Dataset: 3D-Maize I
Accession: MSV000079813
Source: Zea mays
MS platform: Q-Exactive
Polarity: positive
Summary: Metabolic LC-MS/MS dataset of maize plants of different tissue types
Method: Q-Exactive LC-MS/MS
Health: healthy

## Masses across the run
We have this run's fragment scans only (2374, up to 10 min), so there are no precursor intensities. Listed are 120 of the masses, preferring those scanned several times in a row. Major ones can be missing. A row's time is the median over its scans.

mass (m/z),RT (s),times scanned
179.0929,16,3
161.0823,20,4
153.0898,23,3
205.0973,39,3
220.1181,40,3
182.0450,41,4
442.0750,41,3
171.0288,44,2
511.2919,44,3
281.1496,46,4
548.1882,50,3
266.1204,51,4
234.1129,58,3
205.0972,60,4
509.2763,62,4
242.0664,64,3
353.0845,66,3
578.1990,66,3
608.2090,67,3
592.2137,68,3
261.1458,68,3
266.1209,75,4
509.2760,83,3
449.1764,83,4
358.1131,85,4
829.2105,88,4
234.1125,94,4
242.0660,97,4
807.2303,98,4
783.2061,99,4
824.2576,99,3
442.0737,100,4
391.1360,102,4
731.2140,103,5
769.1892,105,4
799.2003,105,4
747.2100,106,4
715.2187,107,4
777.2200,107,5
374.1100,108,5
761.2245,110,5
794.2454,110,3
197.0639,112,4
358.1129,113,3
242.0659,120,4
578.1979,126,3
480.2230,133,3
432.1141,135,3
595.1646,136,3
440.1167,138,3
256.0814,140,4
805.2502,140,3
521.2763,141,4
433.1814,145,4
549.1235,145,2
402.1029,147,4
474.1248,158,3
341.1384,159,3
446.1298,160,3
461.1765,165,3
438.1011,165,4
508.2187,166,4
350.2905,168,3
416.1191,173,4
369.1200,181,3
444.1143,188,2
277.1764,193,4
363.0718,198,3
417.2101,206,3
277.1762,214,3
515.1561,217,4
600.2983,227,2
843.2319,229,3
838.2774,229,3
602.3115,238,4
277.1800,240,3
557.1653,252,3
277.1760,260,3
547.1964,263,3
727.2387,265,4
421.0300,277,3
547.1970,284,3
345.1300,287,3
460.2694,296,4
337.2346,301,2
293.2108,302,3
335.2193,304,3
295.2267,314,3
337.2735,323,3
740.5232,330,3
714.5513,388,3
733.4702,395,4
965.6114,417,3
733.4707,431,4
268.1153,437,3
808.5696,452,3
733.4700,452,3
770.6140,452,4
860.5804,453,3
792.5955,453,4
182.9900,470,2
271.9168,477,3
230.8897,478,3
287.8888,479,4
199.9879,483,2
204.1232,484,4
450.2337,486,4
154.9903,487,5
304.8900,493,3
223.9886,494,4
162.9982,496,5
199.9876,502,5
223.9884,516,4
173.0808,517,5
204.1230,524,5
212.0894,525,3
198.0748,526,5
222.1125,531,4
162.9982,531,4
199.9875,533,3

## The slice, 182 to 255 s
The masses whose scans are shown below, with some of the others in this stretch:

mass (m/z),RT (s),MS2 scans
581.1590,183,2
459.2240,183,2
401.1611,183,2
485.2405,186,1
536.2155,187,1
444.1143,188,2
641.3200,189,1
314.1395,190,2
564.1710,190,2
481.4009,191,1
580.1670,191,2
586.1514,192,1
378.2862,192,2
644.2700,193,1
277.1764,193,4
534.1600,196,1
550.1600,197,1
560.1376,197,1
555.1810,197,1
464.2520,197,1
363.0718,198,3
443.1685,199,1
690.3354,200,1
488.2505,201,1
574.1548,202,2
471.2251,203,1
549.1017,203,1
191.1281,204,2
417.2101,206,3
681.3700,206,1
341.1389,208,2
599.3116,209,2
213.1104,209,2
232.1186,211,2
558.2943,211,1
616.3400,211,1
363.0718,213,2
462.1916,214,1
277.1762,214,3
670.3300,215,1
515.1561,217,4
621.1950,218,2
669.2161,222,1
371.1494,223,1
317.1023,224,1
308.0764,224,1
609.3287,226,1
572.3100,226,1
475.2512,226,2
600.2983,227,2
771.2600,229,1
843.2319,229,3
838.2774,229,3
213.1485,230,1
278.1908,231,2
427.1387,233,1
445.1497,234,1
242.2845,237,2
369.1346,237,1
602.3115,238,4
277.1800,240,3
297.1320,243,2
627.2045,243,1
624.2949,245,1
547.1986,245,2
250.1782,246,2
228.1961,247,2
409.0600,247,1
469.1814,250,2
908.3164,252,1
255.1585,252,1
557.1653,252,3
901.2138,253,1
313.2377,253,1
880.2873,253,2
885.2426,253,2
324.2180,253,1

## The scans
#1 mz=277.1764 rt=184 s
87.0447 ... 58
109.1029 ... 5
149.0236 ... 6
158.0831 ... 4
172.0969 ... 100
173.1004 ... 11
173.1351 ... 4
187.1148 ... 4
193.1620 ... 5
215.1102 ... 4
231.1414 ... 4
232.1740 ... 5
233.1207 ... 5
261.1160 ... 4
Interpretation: Best ion formula, uncertain: C12H25N2O5+. This scan alone may not settle the call.
Peak assignments: 87.0447 = C4H7O2+; 149.0236 = C8H5O3+; 172.0969 = C8H14NO3+

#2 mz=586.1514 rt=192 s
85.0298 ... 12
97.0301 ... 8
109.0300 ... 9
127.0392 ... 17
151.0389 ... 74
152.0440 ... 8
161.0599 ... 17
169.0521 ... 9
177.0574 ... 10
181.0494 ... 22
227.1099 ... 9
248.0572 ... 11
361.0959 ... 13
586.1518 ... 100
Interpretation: Best ion formula, uncertain: C26H29NNaO13+. Another ion of the same compound would help confirm this.
Peak assignments: 127.0392 = C6H7O3+; 151.0389 = C8H7O3+; 161.0599 = C10H9O2+; 169.0521 = C11H7NO+•; 177.0574 = C13H7N+•; 181.0494 = C9H9O4+; 248.0572 = C12H10NO5+; 586.1518 = precursor

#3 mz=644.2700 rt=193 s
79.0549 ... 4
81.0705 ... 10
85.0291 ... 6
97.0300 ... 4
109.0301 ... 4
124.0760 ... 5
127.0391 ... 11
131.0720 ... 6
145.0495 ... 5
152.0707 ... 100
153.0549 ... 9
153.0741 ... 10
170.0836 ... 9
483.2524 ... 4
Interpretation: Small ions: 153.0549 C8H9O3+, 124.0760 C7H10NO+, 85.0291 C4H5O2+, 81.0705 C6H9+. No formula scored well. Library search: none.

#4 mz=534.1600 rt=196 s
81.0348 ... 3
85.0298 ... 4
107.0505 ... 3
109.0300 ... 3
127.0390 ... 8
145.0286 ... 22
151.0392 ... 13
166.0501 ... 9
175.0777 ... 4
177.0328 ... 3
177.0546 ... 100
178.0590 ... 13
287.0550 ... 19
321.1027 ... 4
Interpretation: The ion is C25H28NO12+.
Peak assignments: 127.0390 = C6H7O3+; 145.0286 = C9H5O2+; 151.0392 = C8H7O3+; 166.0501 = C8H8NO3+; 177.0546 = C10H9O3+; 287.0550 = C15H11O6+

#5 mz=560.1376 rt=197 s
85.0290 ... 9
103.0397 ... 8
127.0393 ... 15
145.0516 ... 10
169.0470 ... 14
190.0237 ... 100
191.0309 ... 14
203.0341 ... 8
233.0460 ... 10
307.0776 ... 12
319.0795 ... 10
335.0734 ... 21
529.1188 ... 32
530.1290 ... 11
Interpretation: Likely formula C24H27NO13 ([M+Na]+, ion C24H27NNaO13+). Another ion of the same compound would help confirm this.
Peak assignments: 85.0290 = C4H5O2+; 103.0397 = C4H7O3+; 127.0393 = C6H7O3+; 169.0470 = C6H10NaO4+; 190.0237 = C8H7NaO4+•; 203.0341 = C11H7O4+; 233.0460 = C12H9O5+; 319.0795 = C14H16NaO7+; 335.0734 = C14H16NaO8+; 529.1188 = C23H24NNaO12+•; 530.1290 = C23H25NNaO12+ (CH2O lost)

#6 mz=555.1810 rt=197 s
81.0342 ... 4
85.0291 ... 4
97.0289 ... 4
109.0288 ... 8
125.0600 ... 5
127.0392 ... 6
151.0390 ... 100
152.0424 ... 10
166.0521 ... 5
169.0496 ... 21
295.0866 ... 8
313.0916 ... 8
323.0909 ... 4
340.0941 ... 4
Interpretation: Comes out with scan 5, and together they fit one molecule, C24H27NO13, as [M+Na]+ there and [M+NH4]+ here. So this ion is probably C24H31N2O13+.
Possible structures for C24H27NO13 [M+NH4]+ (probability): COc1cc(C(=O)OCC2OC(Oc3ccc(C(=O)NCC(=O)O)cc3OC)C(O)C(O)C2O)ccc1O (in silico), p=0.12; other, p=0.88
Peak assignments: 81.0342 = C5H5O+; 109.0288 = C6H5O2+; 125.0600 = C7H9O2+; 127.0392 = C6H7O3+; 151.0390 = C8H7O3+; 169.0496 = C8H9O4+; 295.0866 = C20H11N2O+; 313.0916 = C14H17O8+

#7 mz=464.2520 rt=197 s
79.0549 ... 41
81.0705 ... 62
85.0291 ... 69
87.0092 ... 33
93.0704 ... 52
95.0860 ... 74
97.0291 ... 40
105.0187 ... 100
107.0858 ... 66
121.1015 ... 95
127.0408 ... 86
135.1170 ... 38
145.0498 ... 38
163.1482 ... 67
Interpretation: Small ions: 163.1482 C12H19+, 135.1170 C10H15+, 121.1015 C9H13+, 107.0858 C8H11+, 105.0187 C3H5O4+, 97.0291 C5H5O2+, 95.0860 C7H11+, 93.0704 C7H9+, 85.0291 C4H5O2+, 81.0705 C6H9+, 79.0549 C6H7+. No formula scored well. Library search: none.

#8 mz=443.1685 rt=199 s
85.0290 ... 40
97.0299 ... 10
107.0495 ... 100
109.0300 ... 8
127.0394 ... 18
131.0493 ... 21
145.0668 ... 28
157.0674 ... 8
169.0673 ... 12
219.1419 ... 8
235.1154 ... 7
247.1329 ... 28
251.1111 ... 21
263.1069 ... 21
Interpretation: Precursor loses C6H12O6 to 263.1069. Small ions: 127.0394 C6H7O3+, 107.0495 C7H7O+, 85.0290 C4H5O2+. No formula scored well. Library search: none.

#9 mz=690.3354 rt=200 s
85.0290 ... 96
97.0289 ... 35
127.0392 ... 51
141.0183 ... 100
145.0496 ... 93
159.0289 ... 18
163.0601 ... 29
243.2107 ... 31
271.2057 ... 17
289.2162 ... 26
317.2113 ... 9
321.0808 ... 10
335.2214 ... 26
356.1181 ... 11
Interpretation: Likely formula C32H48O15 ([M+NH4]+, ion C32H52NO15+).
Peak assignments: 85.0290 = C4H5O2+; 97.0289 = C5H5O2+; 127.0392 = C6H7O3+; 141.0183 = C6H5O4+; 145.0496 = C6H9O4+; 159.0289 = C6H7O5+; 163.0601 = C6H11O5+; 243.2107 = C18H27+; 271.2057 = C19H27O+; 289.2162 = C19H29O2+; 317.2113 = C20H29O3+; 321.0808 = C12H17O10+; 335.2214 = C20H31O4+; 356.1181 = C12H22NO11+

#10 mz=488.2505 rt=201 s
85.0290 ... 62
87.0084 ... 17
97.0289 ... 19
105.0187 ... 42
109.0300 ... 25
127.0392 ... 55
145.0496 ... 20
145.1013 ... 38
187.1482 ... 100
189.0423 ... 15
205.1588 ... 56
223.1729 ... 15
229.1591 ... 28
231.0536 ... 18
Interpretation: Likely formula C23H34O10 ([M+NH4]+, ion C23H38NO10+).
Peak assignments: 85.0290 = C4H5O2+; 87.0084 = C3H3O3+; 97.0289 = C5H5O2+; 105.0187 = C3H5O4+; 127.0392 = C6H7O3+; 145.0496 = C6H9O4+; 145.1013 = C11H13+; 187.1482 = C14H19+; 189.0423 = C10H7NO3+•; 205.1588 = C14H21O+; 229.1591 = C16H21O+; 231.0536 = C12H9NO4+•

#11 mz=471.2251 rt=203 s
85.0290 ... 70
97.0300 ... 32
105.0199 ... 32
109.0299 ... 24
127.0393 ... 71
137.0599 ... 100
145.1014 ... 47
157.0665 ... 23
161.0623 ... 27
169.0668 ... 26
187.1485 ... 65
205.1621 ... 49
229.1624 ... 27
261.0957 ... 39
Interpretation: Appears at about the same time as scan 10, and together they fit one molecule, C23H34O10, as [M+NH4]+ there and [M+H]+ here. Going by this scan only: Small ions: 145.1014 C11H13+, 127.0393 C6H7O3+, 85.0290 C4H5O2+. No formula scored well. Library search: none.

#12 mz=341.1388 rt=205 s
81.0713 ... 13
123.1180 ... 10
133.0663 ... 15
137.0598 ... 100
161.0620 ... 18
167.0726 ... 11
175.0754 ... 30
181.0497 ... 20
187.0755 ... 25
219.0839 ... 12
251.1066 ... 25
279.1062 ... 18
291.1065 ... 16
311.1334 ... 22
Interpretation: No formula scored well. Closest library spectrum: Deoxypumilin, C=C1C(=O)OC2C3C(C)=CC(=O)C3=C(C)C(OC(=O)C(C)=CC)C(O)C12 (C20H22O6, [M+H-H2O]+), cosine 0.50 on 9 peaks; too weak to name it.

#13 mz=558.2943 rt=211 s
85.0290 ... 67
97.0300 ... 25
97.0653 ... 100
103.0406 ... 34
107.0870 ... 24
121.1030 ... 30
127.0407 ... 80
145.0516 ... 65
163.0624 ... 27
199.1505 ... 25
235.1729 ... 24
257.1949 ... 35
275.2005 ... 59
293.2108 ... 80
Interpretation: Small ions: 97.0653 C6H9O+, 85.0290 C4H5O2+. No formula scored well. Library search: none.

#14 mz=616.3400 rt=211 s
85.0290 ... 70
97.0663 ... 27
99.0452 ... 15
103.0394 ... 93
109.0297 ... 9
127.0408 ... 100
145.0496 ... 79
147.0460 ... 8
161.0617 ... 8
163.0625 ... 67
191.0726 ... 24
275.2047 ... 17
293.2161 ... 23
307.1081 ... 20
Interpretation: Small ions: 103.0394 C4H7O3+, 85.0290 C4H5O2+. No formula scored well. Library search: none.

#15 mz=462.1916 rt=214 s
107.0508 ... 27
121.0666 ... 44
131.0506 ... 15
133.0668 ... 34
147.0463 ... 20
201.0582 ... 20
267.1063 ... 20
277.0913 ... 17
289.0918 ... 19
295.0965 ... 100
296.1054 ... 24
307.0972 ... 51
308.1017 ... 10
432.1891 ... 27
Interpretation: No formula scored well. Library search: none.

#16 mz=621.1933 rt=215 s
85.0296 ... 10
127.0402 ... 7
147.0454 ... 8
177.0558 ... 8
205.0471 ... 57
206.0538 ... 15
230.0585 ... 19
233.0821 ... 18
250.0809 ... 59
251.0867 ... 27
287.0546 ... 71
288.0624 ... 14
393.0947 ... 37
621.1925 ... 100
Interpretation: Likely formula C31H34O12 ([M+Na]+, ion C31H34NaO12+).
Possible structures for C31H34O12 [M+Na]+ (probability): COc1cc(C(O)C(CO)Oc2c(OC)cc(C3Oc4c(O)cc(C=CC=O)cc4C3CO)cc2OC)cc(OC)c1O (in silico), p=0.12; COc1cc(C(O)C(CO)Oc2c(OC)cc(C3Oc4c(OC)cc(C=CC(=O)O)cc4C3CO)cc2OC)ccc1O (in silico), p=0.03; other, p=0.85
Peak assignments: 85.0296 = C4H5O2+; 127.0402 = C6H7O3+; 147.0454 = C9H7O2+; 177.0558 = C10H9O3+; 205.0471 = C9H10NaO4+; 230.0585 = C13H10O4+•; 233.0821 = C13H13O4+; 250.0809 = C11H15NaO5+•; 393.0947 = C20H18NaO7+; 621.1925 = precursor

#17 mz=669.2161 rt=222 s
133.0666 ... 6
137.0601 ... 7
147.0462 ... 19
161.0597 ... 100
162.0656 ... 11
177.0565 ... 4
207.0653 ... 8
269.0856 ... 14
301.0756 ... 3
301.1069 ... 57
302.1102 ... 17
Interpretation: Best ion formula, uncertain: C34H37O14+.
Peak assignments: 137.0601 = C8H9O2+; 161.0597 = C10H9O2+; 207.0653 = C11H11O4+; 301.1069 = C17H17O5+

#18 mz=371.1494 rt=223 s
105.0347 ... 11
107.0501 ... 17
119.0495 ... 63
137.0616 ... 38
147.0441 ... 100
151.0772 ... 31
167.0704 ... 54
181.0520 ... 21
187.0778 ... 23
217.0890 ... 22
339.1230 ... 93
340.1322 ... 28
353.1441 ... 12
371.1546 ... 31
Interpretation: Precursor loses CH4O to 339.1230. Small ions: 107.0501 C7H7O+. No formula scored well. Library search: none.

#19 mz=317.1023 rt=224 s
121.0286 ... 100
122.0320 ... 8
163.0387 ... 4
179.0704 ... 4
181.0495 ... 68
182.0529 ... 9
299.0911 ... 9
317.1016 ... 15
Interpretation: Likely formula C17H16O6 ([M+H]+, ion C17H17O6+).
Possible structures for C17H16O6 [M+H]+ (probability): COc1cc(O)c(C(=O)CC(=O)c2ccc(O)cc2)c(OC)c1, p=0.13; other, p=0.87
Peak assignments: 121.0286 = C7H5O2+; 179.0704 = C10H11O3+; 181.0495 = C9H9O4+; 299.0911 = C17H15O5+ (H2O lost); 317.1016 = precursor

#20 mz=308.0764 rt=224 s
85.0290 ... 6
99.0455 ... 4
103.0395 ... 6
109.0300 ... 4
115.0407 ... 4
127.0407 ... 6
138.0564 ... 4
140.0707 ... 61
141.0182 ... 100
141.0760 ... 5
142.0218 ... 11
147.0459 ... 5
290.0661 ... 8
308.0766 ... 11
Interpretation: Small ions: 103.0395 C4H7O3+, 85.0290 C4H5O2+. No formula scored well. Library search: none.

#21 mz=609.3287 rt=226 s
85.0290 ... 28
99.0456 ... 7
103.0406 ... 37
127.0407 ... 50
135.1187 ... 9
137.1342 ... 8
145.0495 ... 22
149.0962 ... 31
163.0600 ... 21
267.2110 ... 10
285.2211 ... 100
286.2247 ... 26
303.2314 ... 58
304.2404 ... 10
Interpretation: The ion is C32H49O11+.
Peak assignments: 85.0290 = C4H5O2+; 145.0495 = C6H9O4+; 149.0962 = C10H13O+; 163.0600 = C6H11O5+; 267.2110 = C20H27+; 285.2211 = C20H29O+; 303.2314 = C20H31O2+

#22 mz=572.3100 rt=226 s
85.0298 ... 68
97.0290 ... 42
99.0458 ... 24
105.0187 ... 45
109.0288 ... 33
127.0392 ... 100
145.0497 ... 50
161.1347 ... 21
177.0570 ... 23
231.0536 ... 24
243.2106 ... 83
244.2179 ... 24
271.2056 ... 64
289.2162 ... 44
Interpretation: Small ions: 127.0392 C6H7O3+, 109.0288 C6H5O2+, 105.0187 C3H5O4+, 97.0290 C5H5O2+. No formula scored well. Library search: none.

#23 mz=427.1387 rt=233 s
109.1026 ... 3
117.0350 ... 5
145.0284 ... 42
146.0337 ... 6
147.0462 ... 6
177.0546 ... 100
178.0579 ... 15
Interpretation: The ion is C23H23O8+. Another ion of the same compound would help confirm this.
Peak assignments: 145.0284 = C9H5O2+; 177.0546 = C10H9O3+

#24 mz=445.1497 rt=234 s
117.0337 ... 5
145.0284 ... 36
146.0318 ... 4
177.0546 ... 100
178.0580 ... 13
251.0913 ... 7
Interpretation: [M+H]+ of C23H24O9; best candidate, uncertain: Diferuloyl glycerol, COc1cc(C=CC(=O)OCC(O)COC(=O)C=Cc2ccc(O)c(OC)c2)ccc1O. Likely class: Cinnamic acids and derivatives.
Possible structures for C23H24O9 [M+H]+ (probability): Diferuloyl glycerol, COc1cc(C=CC(=O)OCC(O)COC(=O)C=Cc2ccc(O)c(OC)c2)ccc1O, p=0.61; 1,2-diferuloyl-glycerol, COc1cc(C=CC(=O)OCC(CO)OC(=O)C=Cc2ccc(O)c(OC)c2)ccc1O, p=0.26; other, p=0.13
Peak assignments: 117.0337 = C8H5O+; 145.0284 = C9H5O2+; 177.0546 = C10H9O3+; 251.0913 = C13H15O5+

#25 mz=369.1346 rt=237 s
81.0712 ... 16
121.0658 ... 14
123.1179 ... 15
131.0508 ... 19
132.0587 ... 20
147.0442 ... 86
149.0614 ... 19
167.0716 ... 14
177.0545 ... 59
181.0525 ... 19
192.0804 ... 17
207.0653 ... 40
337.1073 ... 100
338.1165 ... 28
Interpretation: The ion is C21H21O6+.
Peak assignments: 121.0658 = C8H9O+; 123.1179 = C9H15+; 147.0442 = C9H7O2+; 167.0716 = C9H11O3+; 177.0545 = C10H9O3+; 207.0653 = C11H11O4+; 337.1073 = C20H17O5+ (CH4O lost); 338.1165 = C20H18O5+•

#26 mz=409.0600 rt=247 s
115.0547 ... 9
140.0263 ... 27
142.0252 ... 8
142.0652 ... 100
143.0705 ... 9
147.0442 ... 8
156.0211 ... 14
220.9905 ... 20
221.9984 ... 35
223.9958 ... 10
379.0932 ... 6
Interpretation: Small ions: 142.0652 C10H8N+, 115.0547 C9H7+. No formula scored well. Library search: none.

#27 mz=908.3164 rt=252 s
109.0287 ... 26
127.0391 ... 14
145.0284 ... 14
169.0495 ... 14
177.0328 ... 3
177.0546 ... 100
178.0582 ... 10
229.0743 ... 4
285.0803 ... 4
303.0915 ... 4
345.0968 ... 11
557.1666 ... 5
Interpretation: Likely formula C42H50O21 ([M+NH4]+, ion C42H54NO21+). Likely class: Carboxylic acids and derivatives.
Peak assignments: 109.0287 = C6H5O2+; 127.0391 = C6H7O3+; 145.0284 = C9H5O2+; 169.0495 = C8H9O4+; 177.0546 = C10H9O3+; 303.0915 = C9H19O11+; 345.0968 = C18H17O7+; 557.1666 = C28H29O12+

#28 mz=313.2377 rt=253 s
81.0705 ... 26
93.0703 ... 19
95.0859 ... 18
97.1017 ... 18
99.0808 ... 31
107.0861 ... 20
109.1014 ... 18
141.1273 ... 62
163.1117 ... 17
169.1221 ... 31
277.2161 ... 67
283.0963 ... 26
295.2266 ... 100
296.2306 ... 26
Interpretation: The ion is C18H33O4+.
Peak assignments: 81.0705 = C6H9+; 93.0703 = C7H9+; 95.0859 = C7H11+; 97.1017 = C7H13+; 99.0808 = C6H11O+; 107.0861 = C8H11+; 109.1014 = C8H13+; 141.1273 = C9H17O+; 163.1117 = C11H15O+; 169.1221 = C10H17O2+; 277.2161 = C18H29O2+ (2 H2O lost); 295.2266 = C18H31O3+ (H2O lost)

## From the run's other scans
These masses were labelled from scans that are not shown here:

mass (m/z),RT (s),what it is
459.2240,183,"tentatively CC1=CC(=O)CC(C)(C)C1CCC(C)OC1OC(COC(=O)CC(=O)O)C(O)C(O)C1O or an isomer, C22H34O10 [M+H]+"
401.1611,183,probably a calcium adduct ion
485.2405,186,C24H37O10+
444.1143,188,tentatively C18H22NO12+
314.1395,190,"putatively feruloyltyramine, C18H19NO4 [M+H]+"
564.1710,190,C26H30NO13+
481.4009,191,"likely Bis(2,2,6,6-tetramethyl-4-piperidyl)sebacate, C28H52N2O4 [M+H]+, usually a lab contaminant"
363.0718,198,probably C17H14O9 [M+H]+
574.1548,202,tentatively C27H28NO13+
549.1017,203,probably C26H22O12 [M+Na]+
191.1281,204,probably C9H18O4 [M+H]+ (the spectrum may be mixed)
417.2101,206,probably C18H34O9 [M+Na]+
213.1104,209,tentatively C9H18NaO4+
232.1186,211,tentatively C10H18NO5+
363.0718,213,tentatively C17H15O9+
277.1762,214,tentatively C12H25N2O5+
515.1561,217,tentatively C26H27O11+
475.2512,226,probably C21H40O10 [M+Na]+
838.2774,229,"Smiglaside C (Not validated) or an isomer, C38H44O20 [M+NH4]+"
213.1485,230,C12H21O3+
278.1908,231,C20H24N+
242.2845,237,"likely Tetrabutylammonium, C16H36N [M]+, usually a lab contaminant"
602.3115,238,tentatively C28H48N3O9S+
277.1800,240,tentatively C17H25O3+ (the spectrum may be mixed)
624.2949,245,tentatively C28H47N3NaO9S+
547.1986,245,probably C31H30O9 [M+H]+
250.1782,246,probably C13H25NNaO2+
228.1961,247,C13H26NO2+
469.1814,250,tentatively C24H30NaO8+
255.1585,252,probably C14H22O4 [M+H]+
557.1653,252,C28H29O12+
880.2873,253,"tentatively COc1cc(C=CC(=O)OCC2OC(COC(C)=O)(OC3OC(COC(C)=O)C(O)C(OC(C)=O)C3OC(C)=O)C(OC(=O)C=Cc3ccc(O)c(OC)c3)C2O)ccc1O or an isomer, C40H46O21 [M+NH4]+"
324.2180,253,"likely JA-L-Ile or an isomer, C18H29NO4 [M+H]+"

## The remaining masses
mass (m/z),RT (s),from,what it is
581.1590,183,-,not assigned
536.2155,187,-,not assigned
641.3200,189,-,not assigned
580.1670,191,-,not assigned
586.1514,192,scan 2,tentatively C26H29NNaO13+
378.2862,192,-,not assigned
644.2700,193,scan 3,not assigned
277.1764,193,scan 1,tentatively C12H25N2O5+
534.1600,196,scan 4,C25H28NO12+
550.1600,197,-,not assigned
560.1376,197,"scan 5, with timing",probably [M+Na]+ of the molecule that gives 555.1810 (C24H27NO13)
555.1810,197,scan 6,probably C24H27NO13 [M+NH4]+
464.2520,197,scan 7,not assigned
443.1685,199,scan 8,not assigned
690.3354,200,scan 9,probably C32H48O15 [M+NH4]+
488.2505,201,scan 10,probably C23H34O10 [M+NH4]+
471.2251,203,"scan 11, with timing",probably [M+H]+ of the molecule that gives 488.2505 (C23H34O10)
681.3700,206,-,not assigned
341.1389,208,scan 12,not assigned
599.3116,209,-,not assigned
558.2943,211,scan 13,not assigned
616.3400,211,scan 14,not assigned
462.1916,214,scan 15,not assigned
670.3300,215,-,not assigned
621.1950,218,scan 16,probably C31H34O12 [M+Na]+
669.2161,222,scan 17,tentatively C34H37O14+
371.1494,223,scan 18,not assigned
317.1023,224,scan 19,probably C17H16O6 [M+H]+
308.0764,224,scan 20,not assigned
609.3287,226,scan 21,C32H49O11+
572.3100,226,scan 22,not assigned
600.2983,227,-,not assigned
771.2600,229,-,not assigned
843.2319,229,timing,probably [M+Na]+ of the molecule that gives 838.2774 (Smiglaside C (Not validated) or an isomer)
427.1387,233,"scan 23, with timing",probably [M+H-H2O]+ of the molecule that gives 445.1497 (tentatively Diferuloyl glycerol)
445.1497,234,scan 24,"tentatively Diferuloyl glycerol, C23H24O9 [M+H]+"
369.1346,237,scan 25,C21H21O6+
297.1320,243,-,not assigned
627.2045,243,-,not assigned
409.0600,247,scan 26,not assigned
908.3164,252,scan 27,probably C42H50O21 [M+NH4]+
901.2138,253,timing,probably [M+K]+ of the molecule that gives 880.2873 (C40H46O21)
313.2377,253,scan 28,C18H33O4+
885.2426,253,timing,probably [M+Na]+ of the molecule that gives 880.2873 (C40H46O21)

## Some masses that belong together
- At 197 s, 2 masses probably come from one molecule, C24H27NO13: 555.1810 [M+NH4]+ and 560.1376 [M+Na]+.
- At 201 s, 2 masses probably come from one molecule, C23H34O10: 488.2505 [M+NH4]+ and 471.2251 [M+H]+.
- At 229 s, 2 masses probably come from one molecule, Smiglaside C (Not validated) or an isomer (C38H44O20): 838.2774 [M+NH4]+ and 843.2319 [M+Na]+.
- At 234 s, 2 masses probably come from one molecule, tentatively Diferuloyl glycerol (C23H24O9): 445.1497 [M+H]+ and 427.1387 [M+H-H2O]+.
- At 253 s, 3 masses probably come from one molecule, tentatively COc1cc(C=CC(=O)OCC2OC(COC(C)=O)(OC3OC(COC(C)=O)C(O)C(OC(C)=O)C3OC(C)=O)C(OC(=O)C=Cc3ccc(O)c(OC)c3)C2O)ccc1O or an isomer (C40H46O21): 880.2873 [M+NH4]+, 885.2426 [M+Na]+ and 901.2138 [M+K]+.